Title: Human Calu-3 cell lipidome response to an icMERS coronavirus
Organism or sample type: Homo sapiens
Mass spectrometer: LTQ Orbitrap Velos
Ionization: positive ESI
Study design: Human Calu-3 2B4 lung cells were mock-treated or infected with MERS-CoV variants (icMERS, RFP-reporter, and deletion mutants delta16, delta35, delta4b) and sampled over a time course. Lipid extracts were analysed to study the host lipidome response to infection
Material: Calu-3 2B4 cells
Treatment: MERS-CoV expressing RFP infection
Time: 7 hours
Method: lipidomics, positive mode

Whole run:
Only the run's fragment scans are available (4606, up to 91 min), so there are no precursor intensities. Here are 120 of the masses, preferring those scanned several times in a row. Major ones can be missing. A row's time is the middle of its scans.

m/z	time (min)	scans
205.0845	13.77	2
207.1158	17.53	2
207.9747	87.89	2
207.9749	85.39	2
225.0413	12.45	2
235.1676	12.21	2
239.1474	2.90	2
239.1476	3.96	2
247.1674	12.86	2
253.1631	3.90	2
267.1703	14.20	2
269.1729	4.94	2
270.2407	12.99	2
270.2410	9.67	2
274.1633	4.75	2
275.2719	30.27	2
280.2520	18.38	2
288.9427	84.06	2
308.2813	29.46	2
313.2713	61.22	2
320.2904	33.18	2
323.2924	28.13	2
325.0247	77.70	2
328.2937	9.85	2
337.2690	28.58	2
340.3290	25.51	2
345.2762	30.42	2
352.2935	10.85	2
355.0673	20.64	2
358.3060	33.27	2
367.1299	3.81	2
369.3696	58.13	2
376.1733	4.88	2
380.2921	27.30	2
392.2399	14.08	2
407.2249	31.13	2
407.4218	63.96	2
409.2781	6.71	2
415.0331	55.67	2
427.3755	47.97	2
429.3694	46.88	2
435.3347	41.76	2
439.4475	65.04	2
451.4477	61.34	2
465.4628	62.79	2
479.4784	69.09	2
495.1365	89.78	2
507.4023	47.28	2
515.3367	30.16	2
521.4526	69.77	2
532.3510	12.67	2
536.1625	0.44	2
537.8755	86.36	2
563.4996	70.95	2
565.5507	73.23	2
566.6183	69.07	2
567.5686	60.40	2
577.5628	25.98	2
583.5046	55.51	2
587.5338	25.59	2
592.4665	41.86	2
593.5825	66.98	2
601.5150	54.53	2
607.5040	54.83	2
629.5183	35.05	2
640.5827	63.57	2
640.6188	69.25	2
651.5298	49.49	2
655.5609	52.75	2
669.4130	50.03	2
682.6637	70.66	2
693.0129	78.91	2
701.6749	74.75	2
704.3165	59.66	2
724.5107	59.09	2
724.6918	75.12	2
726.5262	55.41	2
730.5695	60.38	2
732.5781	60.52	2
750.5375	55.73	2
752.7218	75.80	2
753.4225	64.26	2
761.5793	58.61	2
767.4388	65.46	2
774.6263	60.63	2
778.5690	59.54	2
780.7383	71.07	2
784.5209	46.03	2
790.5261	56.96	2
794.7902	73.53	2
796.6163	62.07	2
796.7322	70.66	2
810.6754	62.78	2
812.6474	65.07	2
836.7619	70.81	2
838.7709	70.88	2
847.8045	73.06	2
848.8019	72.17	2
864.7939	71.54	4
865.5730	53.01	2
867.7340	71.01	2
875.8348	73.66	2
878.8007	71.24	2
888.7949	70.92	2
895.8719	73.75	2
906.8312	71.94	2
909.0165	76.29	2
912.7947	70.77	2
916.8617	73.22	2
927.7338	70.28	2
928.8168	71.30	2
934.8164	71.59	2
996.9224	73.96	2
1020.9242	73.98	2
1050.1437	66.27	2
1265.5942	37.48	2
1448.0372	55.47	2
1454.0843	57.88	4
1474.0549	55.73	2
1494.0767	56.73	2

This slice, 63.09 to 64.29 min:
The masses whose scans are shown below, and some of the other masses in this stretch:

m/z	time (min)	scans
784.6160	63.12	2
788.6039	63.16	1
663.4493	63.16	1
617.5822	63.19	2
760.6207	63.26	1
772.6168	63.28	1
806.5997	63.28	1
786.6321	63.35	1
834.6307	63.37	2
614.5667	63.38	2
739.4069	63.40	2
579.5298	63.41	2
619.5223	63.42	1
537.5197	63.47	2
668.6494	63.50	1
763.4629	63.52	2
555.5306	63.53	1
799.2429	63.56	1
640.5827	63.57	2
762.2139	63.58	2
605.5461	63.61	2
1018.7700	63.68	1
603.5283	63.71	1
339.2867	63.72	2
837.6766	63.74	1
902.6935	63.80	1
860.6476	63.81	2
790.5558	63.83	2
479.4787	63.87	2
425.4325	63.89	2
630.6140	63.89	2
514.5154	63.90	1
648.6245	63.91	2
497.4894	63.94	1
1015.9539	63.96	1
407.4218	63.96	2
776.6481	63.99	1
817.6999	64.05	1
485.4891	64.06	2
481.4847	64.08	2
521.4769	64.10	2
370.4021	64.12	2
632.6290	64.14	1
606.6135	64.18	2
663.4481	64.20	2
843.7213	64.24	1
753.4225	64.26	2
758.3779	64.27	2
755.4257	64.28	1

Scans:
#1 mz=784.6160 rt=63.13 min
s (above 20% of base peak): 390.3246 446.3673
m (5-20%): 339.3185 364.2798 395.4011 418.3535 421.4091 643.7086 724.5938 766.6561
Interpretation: Composition C45H87NO7P+; not identified further. Likely class: Glycerophospholipids. A better scan would help confirm this.

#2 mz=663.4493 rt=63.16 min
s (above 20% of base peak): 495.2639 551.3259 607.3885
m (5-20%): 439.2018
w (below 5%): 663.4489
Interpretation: [M+H]+ of C42H63O4P; probably Tris(2,4-di-tert-butylphenyl)phosphate, CC(C)(C)c1ccc(OP(=O)(Oc2ccc(C(C)(C)C)cc2C(C)(C)C)Oc2ccc(C(C)(C)C)cc2C(C)(C)C)c(C(C)(C)C)c1 or a near isomer. Likely class: Organic phosphoric acids and derivatives.
Possible structures for C42H63O4P [M+H]+ (probability):
  Tris(2,4-di-tert-butylphenyl)phosphate, CC(C)(C)c1ccc(OP(=O)(Oc2ccc(C(C)(C)C)cc2C(C)(C)C)Oc2ccc(C(C)(C)C)cc2C(C)(C)C)c(C(C)(C)C)c1 0.40
  tris(3,5-ditert-butylphenyl) phosphate, CC(C)(C)c1cc(OP(=O)(Oc2cc(C(C)(C)C)cc(C(C)(C)C)c2)Oc2cc(C(C)(C)C)cc(C(C)(C)C)c2)cc(C(C)(C)C)c1 0.04
  something else 0.56
Annotated peaks:
  663.4489 = C42H64O4P+ precursor
  607.3885 = C38H56O4P+
  551.3259 = C34H48O4P+
  495.2639 = C30H40O4P+
  439.2018 = C26H32O4P+

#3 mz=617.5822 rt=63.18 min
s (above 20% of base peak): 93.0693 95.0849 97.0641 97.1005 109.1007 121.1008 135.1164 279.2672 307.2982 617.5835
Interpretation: Tentative composition C41H77O3+. A better scan would help confirm this.
Annotated peaks:
  617.5835 = C41H77O3+ precursor
  307.2982 = C21H39O+
  279.2672 = C19H35O+
  135.1164 = C10H15+
  121.1008 = C9H13+
  109.1007 = C8H13+
  97.1005 = C7H13+
  97.0641 = C6H9O+
  95.0849 = C7H11+
  93.0693 = C7H9+

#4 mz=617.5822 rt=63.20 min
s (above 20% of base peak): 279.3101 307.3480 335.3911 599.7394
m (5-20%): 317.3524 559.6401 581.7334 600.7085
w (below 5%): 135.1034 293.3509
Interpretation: Tentative composition C41H77O3+. A better scan would help confirm this. Some main peaks are unassigned, so the spectrum may be mixed.

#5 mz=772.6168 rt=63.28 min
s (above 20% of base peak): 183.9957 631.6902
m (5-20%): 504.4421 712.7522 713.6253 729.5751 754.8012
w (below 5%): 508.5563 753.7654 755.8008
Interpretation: Tentative composition C44H87NO7P+. A better scan would help confirm this.

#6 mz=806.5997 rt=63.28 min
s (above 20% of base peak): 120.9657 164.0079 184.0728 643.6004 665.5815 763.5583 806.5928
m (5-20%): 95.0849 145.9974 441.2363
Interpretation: Tentative composition C45H86NNaO7P+. Likely class: Glycerophospholipids.
Annotated peaks:
  806.5928 = C45H86NNaO7P+ precursor
  763.5583 = C43H81NaO7P+
  665.5815 = C43H78NaO3+
  441.2363 = C21H39NaO6P+
  164.0079 = C2H8NNaO4P+
  145.9974 = C2H6NNaO3P+
  95.0849 = C7H11+

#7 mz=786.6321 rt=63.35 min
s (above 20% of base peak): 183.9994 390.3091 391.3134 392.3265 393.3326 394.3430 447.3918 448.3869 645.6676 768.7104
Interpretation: Composition C45H89NO7P+; not identified further. A better scan would help confirm this.

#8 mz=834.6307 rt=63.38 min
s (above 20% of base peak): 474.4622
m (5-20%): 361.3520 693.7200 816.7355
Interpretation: Composition C49H89NO7P+; not identified further. A better scan would help confirm this.

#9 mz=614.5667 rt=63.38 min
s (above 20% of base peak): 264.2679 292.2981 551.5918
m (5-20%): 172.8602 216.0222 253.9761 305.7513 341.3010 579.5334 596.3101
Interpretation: Composition C37H76NO5+; not identified further. Likely class: Glycerolipids. A better scan would help confirm this.
Annotated peaks:
  579.5334 = C37H71O4+
  292.2981 = C20H38N+
  264.2679 = C18H34N+

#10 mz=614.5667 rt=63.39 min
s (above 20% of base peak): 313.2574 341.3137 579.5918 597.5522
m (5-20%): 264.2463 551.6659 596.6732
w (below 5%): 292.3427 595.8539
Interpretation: Tentative composition C37H76NO5+. A better scan would help confirm this. Some main peaks are unassigned, so the spectrum may be mixed.

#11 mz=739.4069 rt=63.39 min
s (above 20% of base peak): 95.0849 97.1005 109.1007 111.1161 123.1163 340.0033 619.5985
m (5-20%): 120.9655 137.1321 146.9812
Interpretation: By mass alone: 137.1321 C10H17+, 123.1163 C9H15+, 111.1161 C8H15+, 109.1007 C8H13+, 97.1005 C7H13+, 95.0849 C7H11+. No formula scored well. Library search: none.

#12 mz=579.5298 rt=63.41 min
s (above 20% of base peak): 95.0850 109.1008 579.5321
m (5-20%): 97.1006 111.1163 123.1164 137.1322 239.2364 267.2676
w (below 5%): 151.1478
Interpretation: Tentative composition C37H71O4+.
Annotated peaks:
  579.5321 = C37H71O4+ precursor
  267.2676 = C18H35O+
  239.2364 = C16H31O+
  151.1478 = C11H19+
  137.1322 = C10H17+
  123.1164 = C9H15+
  111.1163 = C8H15+
  109.1008 = C8H13+
  97.1006 = C7H13+
  95.0850 = C7H11+

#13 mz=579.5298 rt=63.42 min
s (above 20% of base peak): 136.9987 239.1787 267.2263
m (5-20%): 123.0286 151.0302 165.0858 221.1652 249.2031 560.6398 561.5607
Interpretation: Composition C37H71O4+; not identified further. A better scan would help confirm this.

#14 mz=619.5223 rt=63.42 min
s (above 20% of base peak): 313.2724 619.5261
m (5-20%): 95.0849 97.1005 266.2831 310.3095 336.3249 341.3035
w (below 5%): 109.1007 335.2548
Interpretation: Likely formula C37H72O5 ([M+Na]+, ion C37H72NaO5+). Likely class: Glycerolipids.
Annotated peaks:
  619.5261 = C37H72NaO5+ precursor
  341.3035 = C21H41O3+
  335.2548 = C19H36NaO3+
  313.2724 = C19H37O3+
  109.1007 = C8H13+
  97.1005 = C7H13+
  95.0849 = C7H11+

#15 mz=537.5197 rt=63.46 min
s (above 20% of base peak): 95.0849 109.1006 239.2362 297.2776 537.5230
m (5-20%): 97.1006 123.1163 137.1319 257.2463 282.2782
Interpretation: Tentative composition C35H69O3+. This ion alone may not settle the call.
Annotated peaks:
  537.5230 = C35H69O3+ precursor
  297.2776 = C19H37O2+
  257.2463 = C16H33O2+
  239.2362 = C16H31O+
  137.1319 = C10H17+
  123.1163 = C9H15+
  109.1006 = C8H13+
  97.1006 = C7H13+
  95.0849 = C7H11+

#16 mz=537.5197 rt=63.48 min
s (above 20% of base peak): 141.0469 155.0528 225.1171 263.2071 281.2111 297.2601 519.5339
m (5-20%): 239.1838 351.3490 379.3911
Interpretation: Tentative composition C35H69O3+. This ion alone may not settle the call.

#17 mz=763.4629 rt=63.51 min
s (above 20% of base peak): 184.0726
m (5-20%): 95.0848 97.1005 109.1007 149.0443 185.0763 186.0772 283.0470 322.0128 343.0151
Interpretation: By mass alone: 109.1007 C8H13+, 97.1005 C7H13+, 95.0848 C7H11+. No formula scored well. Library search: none.

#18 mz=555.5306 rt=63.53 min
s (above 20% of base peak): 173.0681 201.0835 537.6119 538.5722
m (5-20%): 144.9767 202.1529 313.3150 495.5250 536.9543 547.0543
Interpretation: Tentative composition C35H71O4+. A better scan would help confirm this.

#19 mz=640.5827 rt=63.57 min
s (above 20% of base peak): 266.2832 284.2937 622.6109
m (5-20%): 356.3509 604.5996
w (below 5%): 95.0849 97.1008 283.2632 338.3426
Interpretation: Composition C39H78NO5+; not identified further. Some main peaks are unassigned, so the spectrum may be mixed.

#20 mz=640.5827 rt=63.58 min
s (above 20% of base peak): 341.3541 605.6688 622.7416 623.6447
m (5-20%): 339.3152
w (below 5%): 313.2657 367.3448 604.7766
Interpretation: Composition C39H78NO5+; not identified further. A better scan would help confirm this. Some main peaks are unassigned, so the spectrum may be mixed.

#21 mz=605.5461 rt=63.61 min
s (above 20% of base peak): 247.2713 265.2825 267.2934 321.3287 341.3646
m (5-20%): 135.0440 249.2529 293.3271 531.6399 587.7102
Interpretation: Tentative composition C39H73O4+.

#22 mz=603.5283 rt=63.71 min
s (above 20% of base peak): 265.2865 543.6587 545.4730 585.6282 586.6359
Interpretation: Likely inorganic or metal-containing ion.

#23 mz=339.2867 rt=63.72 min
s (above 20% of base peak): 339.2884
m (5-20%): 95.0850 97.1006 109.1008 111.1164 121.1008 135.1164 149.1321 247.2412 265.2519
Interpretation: Likely formula C21H40O4 ([M+H-H2O]+, ion C21H39O3+).
Annotated peaks:
  339.2884 = C21H39O3+ precursor
  265.2519 = C18H33O+
  247.2412 = C18H31+
  149.1321 = C11H17+
  135.1164 = C10H15+
  121.1008 = C9H13+
  111.1164 = C8H15+
  109.1008 = C8H13+
  97.1006 = C7H13+
  95.0850 = C7H11+

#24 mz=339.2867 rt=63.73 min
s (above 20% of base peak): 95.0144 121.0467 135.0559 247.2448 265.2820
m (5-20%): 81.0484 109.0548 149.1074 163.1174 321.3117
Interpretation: Composition C21H39O3+; not identified further. A better scan would help confirm this. Some main peaks are unassigned, so the spectrum may be mixed.

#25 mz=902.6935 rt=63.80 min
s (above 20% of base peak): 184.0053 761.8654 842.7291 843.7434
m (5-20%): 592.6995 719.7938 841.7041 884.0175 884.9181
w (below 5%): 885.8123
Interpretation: Tentative composition C52H98NNaO7P+. This ion alone may not settle the call.

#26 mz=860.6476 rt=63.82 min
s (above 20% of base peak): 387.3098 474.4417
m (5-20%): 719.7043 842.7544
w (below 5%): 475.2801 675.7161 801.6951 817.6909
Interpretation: Composition C51H91NO7P+; not identified further. A better scan would help confirm this.

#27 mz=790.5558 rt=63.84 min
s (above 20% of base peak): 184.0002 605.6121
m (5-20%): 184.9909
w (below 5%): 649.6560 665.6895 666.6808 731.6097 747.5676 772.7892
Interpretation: Composition C42H81NO10P+; not identified further. A better scan would help confirm this.

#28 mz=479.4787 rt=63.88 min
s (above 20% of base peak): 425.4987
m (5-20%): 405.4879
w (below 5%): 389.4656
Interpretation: Tentative composition C32H63O2+. A better scan would help confirm this. Some main peaks are unassigned, so the spectrum may be mixed.

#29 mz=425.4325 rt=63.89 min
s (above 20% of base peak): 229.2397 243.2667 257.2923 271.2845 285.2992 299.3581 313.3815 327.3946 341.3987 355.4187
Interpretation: Tentative composition C28H57O2+. Some main peaks are unassigned, so the spectrum may be mixed.

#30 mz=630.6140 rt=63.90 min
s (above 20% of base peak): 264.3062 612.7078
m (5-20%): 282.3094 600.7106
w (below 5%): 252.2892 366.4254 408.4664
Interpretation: Likely inorganic or metal-containing ion.

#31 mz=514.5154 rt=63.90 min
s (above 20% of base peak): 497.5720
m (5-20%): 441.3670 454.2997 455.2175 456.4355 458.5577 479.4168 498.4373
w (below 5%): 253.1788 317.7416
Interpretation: Tentative composition C32H68NO3+. A better scan would help confirm this.

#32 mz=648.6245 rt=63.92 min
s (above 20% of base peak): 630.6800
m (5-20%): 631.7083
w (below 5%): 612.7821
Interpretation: Composition C42H82NO3+; not identified further. A better scan would help confirm this. Some main peaks are unassigned, so the spectrum may be mixed.

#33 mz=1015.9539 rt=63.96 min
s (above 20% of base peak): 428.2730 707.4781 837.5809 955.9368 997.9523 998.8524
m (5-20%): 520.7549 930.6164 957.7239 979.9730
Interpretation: Tentative composition C66H127O6+.

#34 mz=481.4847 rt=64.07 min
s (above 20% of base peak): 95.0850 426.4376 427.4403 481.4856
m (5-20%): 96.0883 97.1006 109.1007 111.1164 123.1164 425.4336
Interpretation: By mass alone: 123.1164 C9H15+, 111.1164 C8H15+, 109.1007 C8H13+, 97.1006 C7H13+, 95.0850 C7H11+. No formula scored well. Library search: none.

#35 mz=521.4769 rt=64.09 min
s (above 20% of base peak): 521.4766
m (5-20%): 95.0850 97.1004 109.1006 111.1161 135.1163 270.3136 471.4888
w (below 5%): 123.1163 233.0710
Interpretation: By mass alone: 135.1163 C10H15+, 123.1163 C9H15+, 111.1161 C8H15+, 109.1006 C8H13+, 97.1004 C7H13+, 95.0850 C7H11+. No formula scored well. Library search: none.

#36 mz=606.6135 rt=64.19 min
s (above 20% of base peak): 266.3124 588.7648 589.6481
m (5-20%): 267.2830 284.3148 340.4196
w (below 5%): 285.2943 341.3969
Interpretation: Composition C40H80NO2+; not identified further. A better scan would help confirm this. Some main peaks are unassigned, so the spectrum may be mixed.

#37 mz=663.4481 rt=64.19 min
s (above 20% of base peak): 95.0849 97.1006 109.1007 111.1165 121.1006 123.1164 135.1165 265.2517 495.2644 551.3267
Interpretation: Likely formula C42H63O4P ([M+H]+, ion C42H64O4P+). A better scan would help confirm this.
Annotated peaks:
  551.3267 = C34H48O4P+
  495.2644 = C30H40O4P+
  265.2517 = C18H33O+
  135.1165 = C10H15+
  123.1164 = C9H15+
  121.1006 = C9H13+
  111.1165 = C8H15+
  109.1007 = C8H13+
  97.1006 = C7H13+
  95.0849 = C7H11+

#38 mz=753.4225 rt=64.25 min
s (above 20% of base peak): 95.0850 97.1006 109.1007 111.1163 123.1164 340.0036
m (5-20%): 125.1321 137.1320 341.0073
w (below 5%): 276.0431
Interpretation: By mass alone: 137.1320 C10H17+, 125.1321 C9H17+, 123.1164 C9H15+, 111.1163 C8H15+, 109.1007 C8H13+, 97.1006 C7H13+, 95.0850 C7H11+. No formula scored well. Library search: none.

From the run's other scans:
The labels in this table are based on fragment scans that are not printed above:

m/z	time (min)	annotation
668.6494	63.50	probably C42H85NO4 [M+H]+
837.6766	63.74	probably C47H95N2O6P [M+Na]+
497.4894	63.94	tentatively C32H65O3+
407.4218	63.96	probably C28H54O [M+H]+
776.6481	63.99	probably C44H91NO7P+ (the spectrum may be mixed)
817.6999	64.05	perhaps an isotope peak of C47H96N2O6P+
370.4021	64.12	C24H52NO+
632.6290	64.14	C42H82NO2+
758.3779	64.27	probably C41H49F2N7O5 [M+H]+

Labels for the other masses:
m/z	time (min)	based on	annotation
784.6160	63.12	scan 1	probably C45H87NO7P+
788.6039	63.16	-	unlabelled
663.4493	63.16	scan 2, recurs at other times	likely Tris(2,4-di-tert-butylphenyl)phosphate or an isomer, C42H63O4P [M+H]+, usually a lab contaminant (perhaps background, or a peak's tail)
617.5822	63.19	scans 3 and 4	tentatively C41H77O3+
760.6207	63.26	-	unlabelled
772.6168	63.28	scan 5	tentatively C44H87NO7P+
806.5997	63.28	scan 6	tentatively C45H86NNaO7P+
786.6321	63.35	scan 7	probably C45H89NO7P+
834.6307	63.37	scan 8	probably C49H89NO7P+
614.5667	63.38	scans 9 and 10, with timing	probably [M+NH4]+ of the molecule that gives 619.5223 (C37H72O5)
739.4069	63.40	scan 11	unlabelled
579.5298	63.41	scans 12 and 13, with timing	probably [M+H-H2O]+ of the molecule that gives 619.5223 (C37H72O5)
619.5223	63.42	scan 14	probably C37H72O5 [M+Na]+
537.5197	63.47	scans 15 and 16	tentatively C35H69O3+
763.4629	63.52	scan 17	unlabelled
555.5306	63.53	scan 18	tentatively C35H71O4+
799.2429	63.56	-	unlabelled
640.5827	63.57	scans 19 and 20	probably C39H78NO5+ (the spectrum may be mixed)
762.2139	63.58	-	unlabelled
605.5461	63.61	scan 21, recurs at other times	tentatively C39H73O4+ (perhaps background, or a peak's tail)
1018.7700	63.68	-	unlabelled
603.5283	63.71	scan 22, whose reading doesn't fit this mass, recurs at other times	unlabelled (perhaps background, or a peak's tail)
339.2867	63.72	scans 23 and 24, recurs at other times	probably C21H40O4 [M+H-H2O]+ (perhaps background, or a peak's tail)
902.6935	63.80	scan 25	tentatively C52H98NNaO7P+
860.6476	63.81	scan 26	probably C51H91NO7P+
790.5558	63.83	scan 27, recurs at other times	probably C42H81NO10P+ (perhaps background, or a peak's tail)
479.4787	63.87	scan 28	tentatively C32H63O2+ (the spectrum may be mixed)
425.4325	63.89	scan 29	tentatively C28H57O2+ (the spectrum may be mixed)
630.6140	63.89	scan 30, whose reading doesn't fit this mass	unlabelled
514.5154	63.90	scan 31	tentatively C32H68NO3+
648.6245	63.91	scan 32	probably C42H82NO3+ (the spectrum may be mixed)
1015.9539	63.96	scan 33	tentatively C66H127O6+
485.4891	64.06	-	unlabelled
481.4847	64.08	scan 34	unlabelled
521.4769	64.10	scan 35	unlabelled
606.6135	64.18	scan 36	probably C40H80NO2+ (the spectrum may be mixed)
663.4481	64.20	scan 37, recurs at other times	probably C42H63O4P [M+H]+ (perhaps background, or a peak's tail)
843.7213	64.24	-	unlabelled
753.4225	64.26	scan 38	unlabelled
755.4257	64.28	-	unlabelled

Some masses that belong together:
- At 63.42 min, 3 masses probably come from one molecule, C37H72O5: 619.5223 [M+Na]+, 614.5667 [M+NH4]+ and 579.5298 [M+H-H2O]+.